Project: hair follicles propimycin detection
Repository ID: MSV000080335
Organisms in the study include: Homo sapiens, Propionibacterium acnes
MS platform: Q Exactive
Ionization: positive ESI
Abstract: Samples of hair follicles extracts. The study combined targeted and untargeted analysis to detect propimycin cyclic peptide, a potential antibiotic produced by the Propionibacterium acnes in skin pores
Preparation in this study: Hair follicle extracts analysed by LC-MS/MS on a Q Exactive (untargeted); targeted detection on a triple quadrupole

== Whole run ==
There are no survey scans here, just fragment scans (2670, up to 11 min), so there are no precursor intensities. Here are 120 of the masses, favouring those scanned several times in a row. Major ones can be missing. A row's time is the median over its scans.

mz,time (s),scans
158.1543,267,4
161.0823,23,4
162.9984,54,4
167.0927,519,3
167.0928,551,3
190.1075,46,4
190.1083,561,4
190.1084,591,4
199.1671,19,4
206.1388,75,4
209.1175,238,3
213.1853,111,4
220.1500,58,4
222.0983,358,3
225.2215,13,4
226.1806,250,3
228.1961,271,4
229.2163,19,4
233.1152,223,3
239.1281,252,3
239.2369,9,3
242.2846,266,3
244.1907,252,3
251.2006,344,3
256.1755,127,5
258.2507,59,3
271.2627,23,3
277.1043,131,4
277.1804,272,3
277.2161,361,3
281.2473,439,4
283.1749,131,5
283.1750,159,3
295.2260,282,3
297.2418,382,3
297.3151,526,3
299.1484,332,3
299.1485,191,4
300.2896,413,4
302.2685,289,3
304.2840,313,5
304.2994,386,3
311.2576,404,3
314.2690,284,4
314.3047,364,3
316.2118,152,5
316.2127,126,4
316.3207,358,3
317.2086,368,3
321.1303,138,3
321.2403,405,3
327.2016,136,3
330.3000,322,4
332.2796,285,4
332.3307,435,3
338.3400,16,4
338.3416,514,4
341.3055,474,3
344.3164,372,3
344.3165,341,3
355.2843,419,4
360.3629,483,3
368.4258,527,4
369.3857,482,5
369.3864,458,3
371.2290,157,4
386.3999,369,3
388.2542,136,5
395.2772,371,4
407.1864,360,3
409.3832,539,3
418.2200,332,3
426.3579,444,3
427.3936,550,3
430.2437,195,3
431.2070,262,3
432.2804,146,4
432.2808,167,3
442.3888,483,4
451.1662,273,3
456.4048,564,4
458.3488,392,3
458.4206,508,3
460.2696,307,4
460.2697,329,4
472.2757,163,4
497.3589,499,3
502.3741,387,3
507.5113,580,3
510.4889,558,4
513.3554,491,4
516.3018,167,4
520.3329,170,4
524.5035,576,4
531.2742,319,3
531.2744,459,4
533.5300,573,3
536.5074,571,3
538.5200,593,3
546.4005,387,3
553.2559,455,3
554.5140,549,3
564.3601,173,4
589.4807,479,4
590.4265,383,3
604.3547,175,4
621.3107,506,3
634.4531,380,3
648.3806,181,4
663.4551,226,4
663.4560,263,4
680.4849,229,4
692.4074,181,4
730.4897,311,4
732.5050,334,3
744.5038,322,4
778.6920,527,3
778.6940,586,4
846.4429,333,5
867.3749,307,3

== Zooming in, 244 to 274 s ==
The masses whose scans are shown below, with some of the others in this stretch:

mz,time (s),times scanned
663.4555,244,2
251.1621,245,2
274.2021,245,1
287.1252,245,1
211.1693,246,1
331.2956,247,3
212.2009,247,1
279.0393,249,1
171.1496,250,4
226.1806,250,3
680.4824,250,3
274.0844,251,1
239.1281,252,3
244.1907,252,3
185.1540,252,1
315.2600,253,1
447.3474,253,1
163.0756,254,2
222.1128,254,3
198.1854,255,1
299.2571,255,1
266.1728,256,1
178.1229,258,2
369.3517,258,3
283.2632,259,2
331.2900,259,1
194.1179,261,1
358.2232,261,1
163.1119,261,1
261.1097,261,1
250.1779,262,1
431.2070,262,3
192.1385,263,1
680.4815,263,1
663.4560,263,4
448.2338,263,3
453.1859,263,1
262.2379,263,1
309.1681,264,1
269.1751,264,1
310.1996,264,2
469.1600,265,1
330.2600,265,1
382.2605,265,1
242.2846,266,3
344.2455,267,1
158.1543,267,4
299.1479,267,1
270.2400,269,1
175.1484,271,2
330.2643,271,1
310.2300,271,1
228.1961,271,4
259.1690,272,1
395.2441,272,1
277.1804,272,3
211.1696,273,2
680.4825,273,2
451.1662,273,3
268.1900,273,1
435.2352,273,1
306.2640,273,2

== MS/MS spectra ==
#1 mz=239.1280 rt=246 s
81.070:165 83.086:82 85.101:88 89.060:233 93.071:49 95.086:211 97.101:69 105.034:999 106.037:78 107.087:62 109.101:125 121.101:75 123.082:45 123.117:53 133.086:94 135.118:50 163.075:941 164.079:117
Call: Likely formula C13H18O4 ([M+H]+, ion C13H19O4+). This scan alone may not settle the call. Confidence 0.92.
Annotated peaks:
81.070 C6H9+
83.086 C6H11+
85.101 C6H13+
89.060 C4H9O2+
95.086 C7H11+
97.101 C7H13+
105.034 C7H5O+
109.101 C8H13+
133.086 C6H13O3+
163.075 C10H11O2+ (C3H8O2 lost)

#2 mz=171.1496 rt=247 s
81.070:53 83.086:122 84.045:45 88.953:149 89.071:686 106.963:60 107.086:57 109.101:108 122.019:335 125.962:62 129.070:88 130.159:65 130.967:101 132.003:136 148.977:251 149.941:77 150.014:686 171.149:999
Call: Best ion formula, uncertain: C9H19N2O+. The call may need more than this one scan.

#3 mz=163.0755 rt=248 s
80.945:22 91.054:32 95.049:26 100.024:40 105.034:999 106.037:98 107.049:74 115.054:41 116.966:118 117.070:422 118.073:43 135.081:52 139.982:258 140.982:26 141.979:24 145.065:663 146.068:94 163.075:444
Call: The ion is C10H11O2+. Confidence 1.00.
Annotated peaks:
105.034 C7H5O+ (C3H6O lost)
107.049 C7H7O+ (C3H4O lost)
115.054 C9H7+ (CH4O2 lost)
117.070 C9H9+ (CH2O2 lost)
135.081 C9H11O+ (CO lost)
145.065 C10H9O+ (H2O lost)
163.075 precursor

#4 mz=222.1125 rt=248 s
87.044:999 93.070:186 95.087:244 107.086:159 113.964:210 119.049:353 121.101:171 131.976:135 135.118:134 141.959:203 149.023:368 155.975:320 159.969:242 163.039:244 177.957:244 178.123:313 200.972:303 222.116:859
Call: Mass differences fit CO2 to 178.123, C3H9N to 163.039, C5H7NO3 to 93.070. By mass alone: 107.086 C8H11+, 95.087 C7H11+, 93.070 C7H9+, 87.044 C4H7O2+. Candidate ion formulas, none certain: C12H16NO3+ 0.20.

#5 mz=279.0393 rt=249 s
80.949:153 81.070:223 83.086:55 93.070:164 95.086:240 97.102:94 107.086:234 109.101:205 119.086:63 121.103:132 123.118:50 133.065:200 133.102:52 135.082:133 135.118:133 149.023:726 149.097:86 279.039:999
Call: Best ion formula, uncertain: C12H13ClNaO4+. Confidence 0.62.
Annotated peaks:
81.070 C6H9+
83.086 C6H11+
93.070 C7H9+
95.086 C7H11+
107.086 C8H11+
109.101 C8H13+
119.086 C9H11+
133.065 C9H9O+
133.102 C10H13+
149.023 C8H5O3+
279.039 precursor

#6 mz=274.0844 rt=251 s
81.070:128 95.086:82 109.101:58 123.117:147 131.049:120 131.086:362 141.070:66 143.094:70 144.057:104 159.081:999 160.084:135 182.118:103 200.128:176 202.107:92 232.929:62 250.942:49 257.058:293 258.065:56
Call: Best ion formula, uncertain: C11H17NO5P+. Confidence 0.63.
Annotated peaks:
81.070 C6H9+
95.086 C7H11+
109.101 C8H13+
131.049 C9H7O+
131.086 C10H11+
141.070 C11H9+
182.118 C10H16NO2+ (CHO3P lost)
257.058 C11H14O5P+ (NH3 lost)

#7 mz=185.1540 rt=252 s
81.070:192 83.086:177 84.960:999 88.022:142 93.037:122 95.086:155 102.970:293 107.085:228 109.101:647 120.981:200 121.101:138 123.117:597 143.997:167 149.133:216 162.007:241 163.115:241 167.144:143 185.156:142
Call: Likely formula C11H20O2 ([M+H]+, ion C11H21O2+). Confidence 0.93.
Structure candidates for C11H20O2 [M+H]+, most likely first:
delta-Undecalactone, CCCCCCC1CCCC(=O)O1 0.06
1-(2-hydroxy-2,6,6-trimethylcyclohexyl)ethanone, CC(=O)C1C(C)(C)CCCC1(C)O 0.05
other 0.89
Annotated peaks:
81.070 C6H9+
83.086 C6H11+
95.086 C7H11+ (C4H10O2 lost)
107.085 C8H11+
109.101 C8H13+ (C3H8O2 lost)
149.133 C11H17+ (2 H2O lost)
167.144 C11H19O+ (H2O lost)

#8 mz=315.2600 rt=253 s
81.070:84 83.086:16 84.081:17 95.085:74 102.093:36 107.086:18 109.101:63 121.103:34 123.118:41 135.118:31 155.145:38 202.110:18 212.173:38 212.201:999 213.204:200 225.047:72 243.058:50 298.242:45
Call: By mass alone: 109.101 C8H13+, 95.085 C7H11+, 81.070 C6H9+.

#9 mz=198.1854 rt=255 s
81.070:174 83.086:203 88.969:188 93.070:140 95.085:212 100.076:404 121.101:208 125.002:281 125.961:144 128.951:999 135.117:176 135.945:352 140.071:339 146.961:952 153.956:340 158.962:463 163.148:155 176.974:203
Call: The ion is C12H24NO+. This ion alone may not settle the call. Much of the strong signal is not assigned to this ion.

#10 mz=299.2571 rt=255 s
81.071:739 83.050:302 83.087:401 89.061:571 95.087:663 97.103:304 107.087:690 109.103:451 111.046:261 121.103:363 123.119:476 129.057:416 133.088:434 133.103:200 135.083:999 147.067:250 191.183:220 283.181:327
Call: The ion is C18H35O3+. This scan alone may not settle the call. Much of the strong signal is not assigned to this ion.

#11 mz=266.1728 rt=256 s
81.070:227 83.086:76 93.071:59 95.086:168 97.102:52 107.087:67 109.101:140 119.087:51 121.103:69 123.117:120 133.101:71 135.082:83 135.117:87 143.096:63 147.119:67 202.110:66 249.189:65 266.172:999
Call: Likely formula C13H25NO3 ([M+Na]+, ion C13H25NNaO3+). This ion alone may not settle the call. Confidence 0.87.
Annotated peaks:
81.070 C6H9+
83.086 C6H11+
93.071 C7H9+
95.086 C7H11+
97.102 C7H13+
109.101 C8H13+
133.101 C10H13+
266.172 precursor

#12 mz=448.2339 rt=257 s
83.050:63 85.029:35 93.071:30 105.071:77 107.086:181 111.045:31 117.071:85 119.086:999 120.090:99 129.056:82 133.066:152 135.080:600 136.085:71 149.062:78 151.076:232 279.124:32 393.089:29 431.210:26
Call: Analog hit: Eplerenone | COC(=O)C1C=C2CC(=O)CCC2(C)C23OC2CC2(C)C(CCC24CCC(=O)O4)C13 | [M+NH4]+ | delta +15.9949 | +O. Formula C24H30O7, [M+NH4]+. Most simply an extra oxygen (hydroxylated or oxidized form), position undetermined. The formula is firmer than the structure.
Annotated peaks:
83.050 C5H7O+
85.029 C4H5O2+
105.071 C8H9+
107.086 C8H11+
111.045 C6H7O2+
119.086 C9H11+
135.080 C9H11O+
151.076 C9H11O2+

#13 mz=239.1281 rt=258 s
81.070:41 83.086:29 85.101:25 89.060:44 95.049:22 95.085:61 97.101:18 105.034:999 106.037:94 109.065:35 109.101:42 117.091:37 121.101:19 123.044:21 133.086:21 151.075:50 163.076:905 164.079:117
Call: Likely formula C13H18O4 ([M+H]+, ion C13H19O4+). Confidence 0.95. Likely class: Benzene and substituted derivatives.
Annotated peaks:
81.070 C6H9+
89.060 C4H9O2+
95.085 C7H11+
105.034 C7H5O+
109.101 C8H13+
151.075 C9H11O2+ (C4H8O2 lost)
163.076 C10H11O2+ (C3H8O2 lost)

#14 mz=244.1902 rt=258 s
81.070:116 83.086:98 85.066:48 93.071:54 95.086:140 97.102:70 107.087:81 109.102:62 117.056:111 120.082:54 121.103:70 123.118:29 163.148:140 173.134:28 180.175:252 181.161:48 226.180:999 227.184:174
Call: Appears at about the same time as scan 11, and the two masses fit one molecule, C13H25NO3, as [M+Na]+ there and [M+H]+ here. That would make the ion C13H26NO3+.
Structure candidates for C13H25NO3 [M+H]+, most likely first:
13-amino-13-oxotridecanoic acid, NC(=O)CCCCCCCCCCCC(=O)O (in silico) 0.21
other 0.79
Annotated peaks:
81.070 C6H9+
83.086 C6H11+
85.066 C5H9O+
95.086 C7H11+
163.148 C12H19+
180.175 C12H22N+ (CH2O2 + H2O lost)
226.180 C13H24NO2+ (H2O lost)

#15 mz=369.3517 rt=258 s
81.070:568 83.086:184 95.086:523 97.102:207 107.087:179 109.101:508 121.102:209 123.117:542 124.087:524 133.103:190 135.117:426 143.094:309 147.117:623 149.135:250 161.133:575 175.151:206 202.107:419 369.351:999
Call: By mass alone: 161.133 C12H17+, 147.117 C11H15+, 124.087 C6H10N3+, 109.101 C8H13+, 97.102 C7H13+, 95.086 C7H11+, 83.086 C6H11+, 81.070 C6H9+.

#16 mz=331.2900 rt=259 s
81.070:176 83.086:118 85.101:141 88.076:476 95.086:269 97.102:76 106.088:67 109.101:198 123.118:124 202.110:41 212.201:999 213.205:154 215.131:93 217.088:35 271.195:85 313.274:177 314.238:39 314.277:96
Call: By mass alone: 109.101 C8H13+, 95.086 C7H11+, 88.076 C4H10NO+, 85.101 C6H13+, 83.086 C6H11+, 81.070 C6H9+.

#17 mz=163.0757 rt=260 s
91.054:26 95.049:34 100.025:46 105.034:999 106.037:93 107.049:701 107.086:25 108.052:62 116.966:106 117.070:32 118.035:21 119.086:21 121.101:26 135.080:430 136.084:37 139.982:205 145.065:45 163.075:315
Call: The ion is C10H11O2+. Confidence 1.00.
Structure candidates for C10H10O2 [M+H]+, most likely first:
Allyl benzoate, C=CCOC(=O)c1ccccc1 0.23
1-phenylbutane-1,2-dione, CCC(=O)C(=O)c1ccccc1 0.11
other 0.66
Annotated peaks:
105.034 C7H5O+ (C3H6O lost)
107.049 C7H7O+ (C3H4O lost)
135.080 C9H11O+ (CO lost)
145.065 C10H9O+ (H2O lost)
163.075 precursor

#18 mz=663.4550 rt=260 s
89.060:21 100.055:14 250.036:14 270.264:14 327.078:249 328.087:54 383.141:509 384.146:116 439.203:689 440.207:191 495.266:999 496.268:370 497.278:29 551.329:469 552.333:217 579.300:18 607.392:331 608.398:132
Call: Putatively Tris(2,4-di-tert-butylphenyl)phosphate (C42H63O4P, [M+H]+): CC(C)(C)c1ccc(OP(=O)(Oc2ccc(C(C)(C)C)cc2C(C)(C)C)Oc2ccc(C(C)(C)C)cc2C(C)(C)C)c(C(C)(C)C)c1.
Annotated peaks:
327.078 C18H16O4P+
383.141 C22H24O4P+
439.203 C26H32O4P+
495.266 C30H40O4P+
551.329 C34H48O4P+
607.392 C38H56O4P+ (C4H8 lost)

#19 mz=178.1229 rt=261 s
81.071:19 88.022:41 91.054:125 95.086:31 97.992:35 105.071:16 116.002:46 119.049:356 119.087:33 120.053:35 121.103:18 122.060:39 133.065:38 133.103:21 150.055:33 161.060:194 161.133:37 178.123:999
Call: The ion is C11H16NO+. Confidence 1.00.
Annotated peaks:
81.071 C6H9+ (C5H7NO lost)
91.054 C7H7+ (C4H9NO lost)
95.086 C7H11+ (C4H5NO lost)
105.071 C8H9+ (C3H7NO lost)
119.049 C8H7O+ (C3H9N lost)
122.060 C7H8NO+ (C4H8 lost)
133.065 C9H9O+ (C2H7N lost)
178.123 precursor

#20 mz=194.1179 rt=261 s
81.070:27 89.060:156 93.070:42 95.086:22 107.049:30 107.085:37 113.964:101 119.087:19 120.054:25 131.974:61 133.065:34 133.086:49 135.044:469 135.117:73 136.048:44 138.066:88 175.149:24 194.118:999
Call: The ion is C11H16NO2+. Confidence 0.99.
Annotated peaks:
81.070 C6H9+
93.070 C7H9+
95.086 C7H11+ (C4H5NO2 lost)
107.049 C7H7O+ (C4H9NO lost)
107.085 C8H11+ (C3H5NO2 lost)
133.065 C9H9O+ (C2H7NO lost)
135.044 C8H7O2+ (C3H9N lost)
194.118 precursor

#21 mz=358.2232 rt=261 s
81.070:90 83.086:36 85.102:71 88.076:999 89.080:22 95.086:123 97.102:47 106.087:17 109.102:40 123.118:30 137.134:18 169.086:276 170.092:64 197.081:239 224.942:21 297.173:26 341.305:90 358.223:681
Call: Candidate ion formulas, none certain: C18H32NO6+ 0.67. Under C18H32NO6+: peaks explained: 197.081 C10H13O4+, 169.086 C9H13O3+, 109.102 C8H13+, 97.102 C7H13+, 95.086 C7H11+, 88.076 C4H10NO+, 85.102 C6H13+, 81.070 C6H9+.

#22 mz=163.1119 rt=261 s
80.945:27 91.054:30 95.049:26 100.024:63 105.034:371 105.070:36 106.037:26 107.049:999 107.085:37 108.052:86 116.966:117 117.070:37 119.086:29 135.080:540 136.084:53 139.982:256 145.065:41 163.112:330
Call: The ion is C11H15O+. Confidence 1.00.
Structure candidates for C11H16O2 [M+H-H2O]+, most likely first:
1-(4-ethoxyphenyl)propan-1-ol, CCOc1ccc(C(O)CC)cc1 0.17
other 0.83
Annotated peaks:
105.034 C7H5O+ (C4H10 lost)
107.049 C7H7O+ (C4H8 lost)
135.080 C9H11O+ (C2H4 lost)
163.112 precursor

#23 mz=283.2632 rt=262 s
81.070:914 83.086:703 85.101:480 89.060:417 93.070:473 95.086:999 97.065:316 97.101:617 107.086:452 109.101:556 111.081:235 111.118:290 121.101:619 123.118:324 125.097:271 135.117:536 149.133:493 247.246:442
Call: The ion is C18H35O2+. Confidence 1.00.
Annotated peaks:
81.070 C6H9+
83.086 C6H11+
85.101 C6H13+
93.070 C7H9+
95.086 C7H11+
97.065 C6H9O+
97.101 C7H13+
107.086 C8H11+
109.101 C8H13+
111.081 C7H11O+
149.133 C11H17+

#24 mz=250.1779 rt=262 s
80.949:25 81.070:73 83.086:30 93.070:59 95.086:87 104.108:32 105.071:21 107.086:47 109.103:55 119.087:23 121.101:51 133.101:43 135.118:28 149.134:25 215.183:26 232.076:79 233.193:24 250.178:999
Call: Tentatively 13-aminotridec-8-enoic acid, NCCCCC=CCCCCCCC(=O)O or a related isomer (C13H25NO2, [M+Na]+). Confidence 0.62. Likely class: Fatty Acyls. This ion alone may not settle the call.
Annotated peaks:
81.070 C6H9+
83.086 C6H11+
93.070 C7H9+
95.086 C7H11+
105.071 C8H9+
107.086 C8H11+
133.101 C10H13+
250.178 precursor

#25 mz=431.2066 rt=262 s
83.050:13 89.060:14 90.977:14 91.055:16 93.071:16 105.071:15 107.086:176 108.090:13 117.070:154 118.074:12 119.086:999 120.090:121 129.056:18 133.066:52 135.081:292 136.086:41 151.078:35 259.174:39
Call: Comes out with scan 12, and together they fit one molecule, C24H30O7, as [M+NH4]+ there and [M+H]+ here. So this ion is probably C24H31O7+.
Annotated peaks:
107.086 C8H11+
117.070 C9H9+
119.086 C9H11+
135.081 C9H11O+

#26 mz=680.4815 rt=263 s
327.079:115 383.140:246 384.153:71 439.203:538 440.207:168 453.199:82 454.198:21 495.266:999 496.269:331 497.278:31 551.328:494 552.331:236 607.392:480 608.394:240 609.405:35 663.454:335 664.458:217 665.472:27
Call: Elutes with scan 18, and the two masses fit one molecule, C42H63O4P, as [M+H]+ there and [M+NH4]+ here. Likely Tris(2,4-di-tert-butylphenyl)phosphate, CC(C)(C)c1ccc(OP(=O)(Oc2ccc(C(C)(C)C)cc2C(C)(C)C)Oc2ccc(C(C)(C)C)cc2C(C)(C)C)c(C(C)(C)C)c1 (C42H63O4P, [M+NH4]+). Confidence 0.85.
Structure candidates for C42H63O4P [M+NH4]+, most likely first:
Tris(2,4-di-tert-butylphenyl)phosphate, CC(C)(C)c1ccc(OP(=O)(Oc2ccc(C(C)(C)C)cc2C(C)(C)C)Oc2ccc(C(C)(C)C)cc2C(C)(C)C)c(C(C)(C)C)c1 0.85
other 0.15
Annotated peaks:
383.140 C22H24O4P+
439.203 C26H32O4P+
495.266 C30H40O4P+
551.328 C34H48O4P+
607.392 C38H56O4P+ (C4H11N lost)
663.454 C42H64O4P+ (NH3 lost)
664.458 C42H65O4P+•

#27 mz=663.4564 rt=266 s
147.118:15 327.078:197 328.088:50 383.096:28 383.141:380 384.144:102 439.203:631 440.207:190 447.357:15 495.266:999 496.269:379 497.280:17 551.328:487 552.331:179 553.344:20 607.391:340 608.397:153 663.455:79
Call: Level 2: Tris(2,4-di-tert-butylphenyl)phosphate | C42H63O4P | [M+H]+ | CC(C)(C)c1ccc(OP(=O)(Oc2ccc(C(C)(C)C)cc2C(C)(C)C)Oc2ccc(C(C)(C)C)cc2C(C)(C)C)c(C(C)(C)C)c1.
Annotated peaks:
327.078 C18H16O4P+
383.141 C22H24O4P+
439.203 C26H32O4P+
495.266 C30H40O4P+
551.328 C34H48O4P+
607.391 C38H56O4P+ (C4H8 lost)
663.455 precursor

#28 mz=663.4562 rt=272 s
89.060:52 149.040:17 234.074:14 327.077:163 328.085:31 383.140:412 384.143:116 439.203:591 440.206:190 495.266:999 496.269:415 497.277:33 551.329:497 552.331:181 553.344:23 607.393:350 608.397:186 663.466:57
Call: Tris(2,4-di-tert-butylphenyl)phosphate, C42H63O4P, [M+H]+, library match (level 2). SMILES CC(C)(C)c1ccc(OP(=O)(Oc2ccc(C(C)(C)C)cc2C(C)(C)C)Oc2ccc(C(C)(C)C)cc2C(C)(C)C)c(C(C)(C)C)c1.
Annotated peaks:
327.077 C18H16O4P+
383.140 C22H24O4P+
439.203 C26H32O4P+
495.266 C30H40O4P+
551.329 C34H48O4P+
607.393 C38H56O4P+ (C4H8 lost)
608.397 C38H57O4P+•

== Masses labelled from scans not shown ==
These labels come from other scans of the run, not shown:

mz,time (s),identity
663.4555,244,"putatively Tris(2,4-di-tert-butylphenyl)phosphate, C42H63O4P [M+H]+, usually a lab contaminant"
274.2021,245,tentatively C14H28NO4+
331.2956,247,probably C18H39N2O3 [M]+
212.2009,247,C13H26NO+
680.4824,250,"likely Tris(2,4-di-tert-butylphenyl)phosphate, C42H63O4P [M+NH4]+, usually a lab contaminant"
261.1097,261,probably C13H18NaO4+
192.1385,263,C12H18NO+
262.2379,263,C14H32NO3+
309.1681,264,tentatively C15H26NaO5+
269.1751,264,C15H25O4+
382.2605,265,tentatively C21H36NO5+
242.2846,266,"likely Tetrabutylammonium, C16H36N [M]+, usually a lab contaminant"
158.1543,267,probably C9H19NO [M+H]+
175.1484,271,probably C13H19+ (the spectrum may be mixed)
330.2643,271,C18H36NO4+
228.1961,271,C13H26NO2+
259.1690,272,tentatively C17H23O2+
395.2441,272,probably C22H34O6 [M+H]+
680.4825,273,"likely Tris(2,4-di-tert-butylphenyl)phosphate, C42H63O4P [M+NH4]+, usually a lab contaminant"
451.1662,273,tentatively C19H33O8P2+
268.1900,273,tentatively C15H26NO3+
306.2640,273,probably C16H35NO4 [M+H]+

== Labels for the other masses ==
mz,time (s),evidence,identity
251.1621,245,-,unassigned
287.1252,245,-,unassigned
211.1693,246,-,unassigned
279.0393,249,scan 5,tentatively C12H13ClNaO4+
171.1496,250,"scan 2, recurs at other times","tentatively C9H19N2O+ (perhaps background, or a peak's tail)"
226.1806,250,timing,probably [M+H-H2O]+ of the molecule that gives 244.1907 (C13H25NO3)
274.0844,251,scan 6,tentatively C11H17NO5P+
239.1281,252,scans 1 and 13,probably C13H18O4 [M+H]+
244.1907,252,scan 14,probably C13H25NO3 [M+H]+
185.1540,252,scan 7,probably C11H20O2 [M+H]+
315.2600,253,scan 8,unassigned
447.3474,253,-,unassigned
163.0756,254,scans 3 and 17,C10H11O2+
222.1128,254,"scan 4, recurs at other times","unassigned (perhaps background, or a peak's tail)"
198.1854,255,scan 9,probably C12H24NO+ (the spectrum may be mixed)
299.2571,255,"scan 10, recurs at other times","probably C18H35O3+ (the spectrum may be mixed) (perhaps background, or a peak's tail)"
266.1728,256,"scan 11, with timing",probably [M+Na]+ of the molecule that gives 244.1907 (C13H25NO3)
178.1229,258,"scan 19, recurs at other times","C11H16NO+ (perhaps background, or a peak's tail)"
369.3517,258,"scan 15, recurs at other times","unassigned (perhaps background, or a peak's tail)"
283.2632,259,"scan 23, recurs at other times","C18H35O2+ (perhaps background, or a peak's tail)"
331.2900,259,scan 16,unassigned
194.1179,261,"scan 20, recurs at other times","C11H16NO2+ (perhaps background, or a peak's tail)"
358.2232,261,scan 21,unassigned
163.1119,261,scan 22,C11H15O+
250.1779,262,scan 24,"tentatively 13-aminotridec-8-enoic acid or an isomer, C13H25NO2 [M+Na]+"
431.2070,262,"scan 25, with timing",probably [M+H]+ of the molecule that gives 448.2338 (C24H30O7)
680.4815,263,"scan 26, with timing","probably [M+NH4]+ of the molecule that gives 663.4560 (putatively Tris(2,4-di-tert-butylphenyl)phosphate), usually a lab contaminant"
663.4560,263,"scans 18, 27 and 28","putatively Tris(2,4-di-tert-butylphenyl)phosphate, C42H63O4P [M+H]+, usually a lab contaminant"
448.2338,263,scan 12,probably C24H30O7 [M+NH4]+
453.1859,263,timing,probably [M+Na]+ of the molecule that gives 448.2338 (C24H30O7)
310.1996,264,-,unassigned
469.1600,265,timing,probably [M+K]+ of the molecule that gives 448.2338 (C24H30O7)
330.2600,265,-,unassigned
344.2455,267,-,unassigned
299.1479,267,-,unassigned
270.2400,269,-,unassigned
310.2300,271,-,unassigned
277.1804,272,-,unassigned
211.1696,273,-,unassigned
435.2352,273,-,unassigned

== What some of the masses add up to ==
- At 252 s, 3 masses probably come from one molecule, C13H25NO3: 244.1907 [M+H]+, 266.1728 [M+Na]+ and 226.1806 [M+H-H2O]+.
- At 263 s, 2 masses probably come from one molecule, putatively Tris(2,4-di-tert-butylphenyl)phosphate (C42H63O4P), usually a lab contaminant: 663.4560 [M+H]+ and 680.4815 [M+NH4]+.
- At 263 s, 4 masses probably come from one molecule, C24H30O7: 448.2338 [M+NH4]+, 431.2070 [M+H]+, 453.1859 [M+Na]+ and 469.1600 [M+K]+.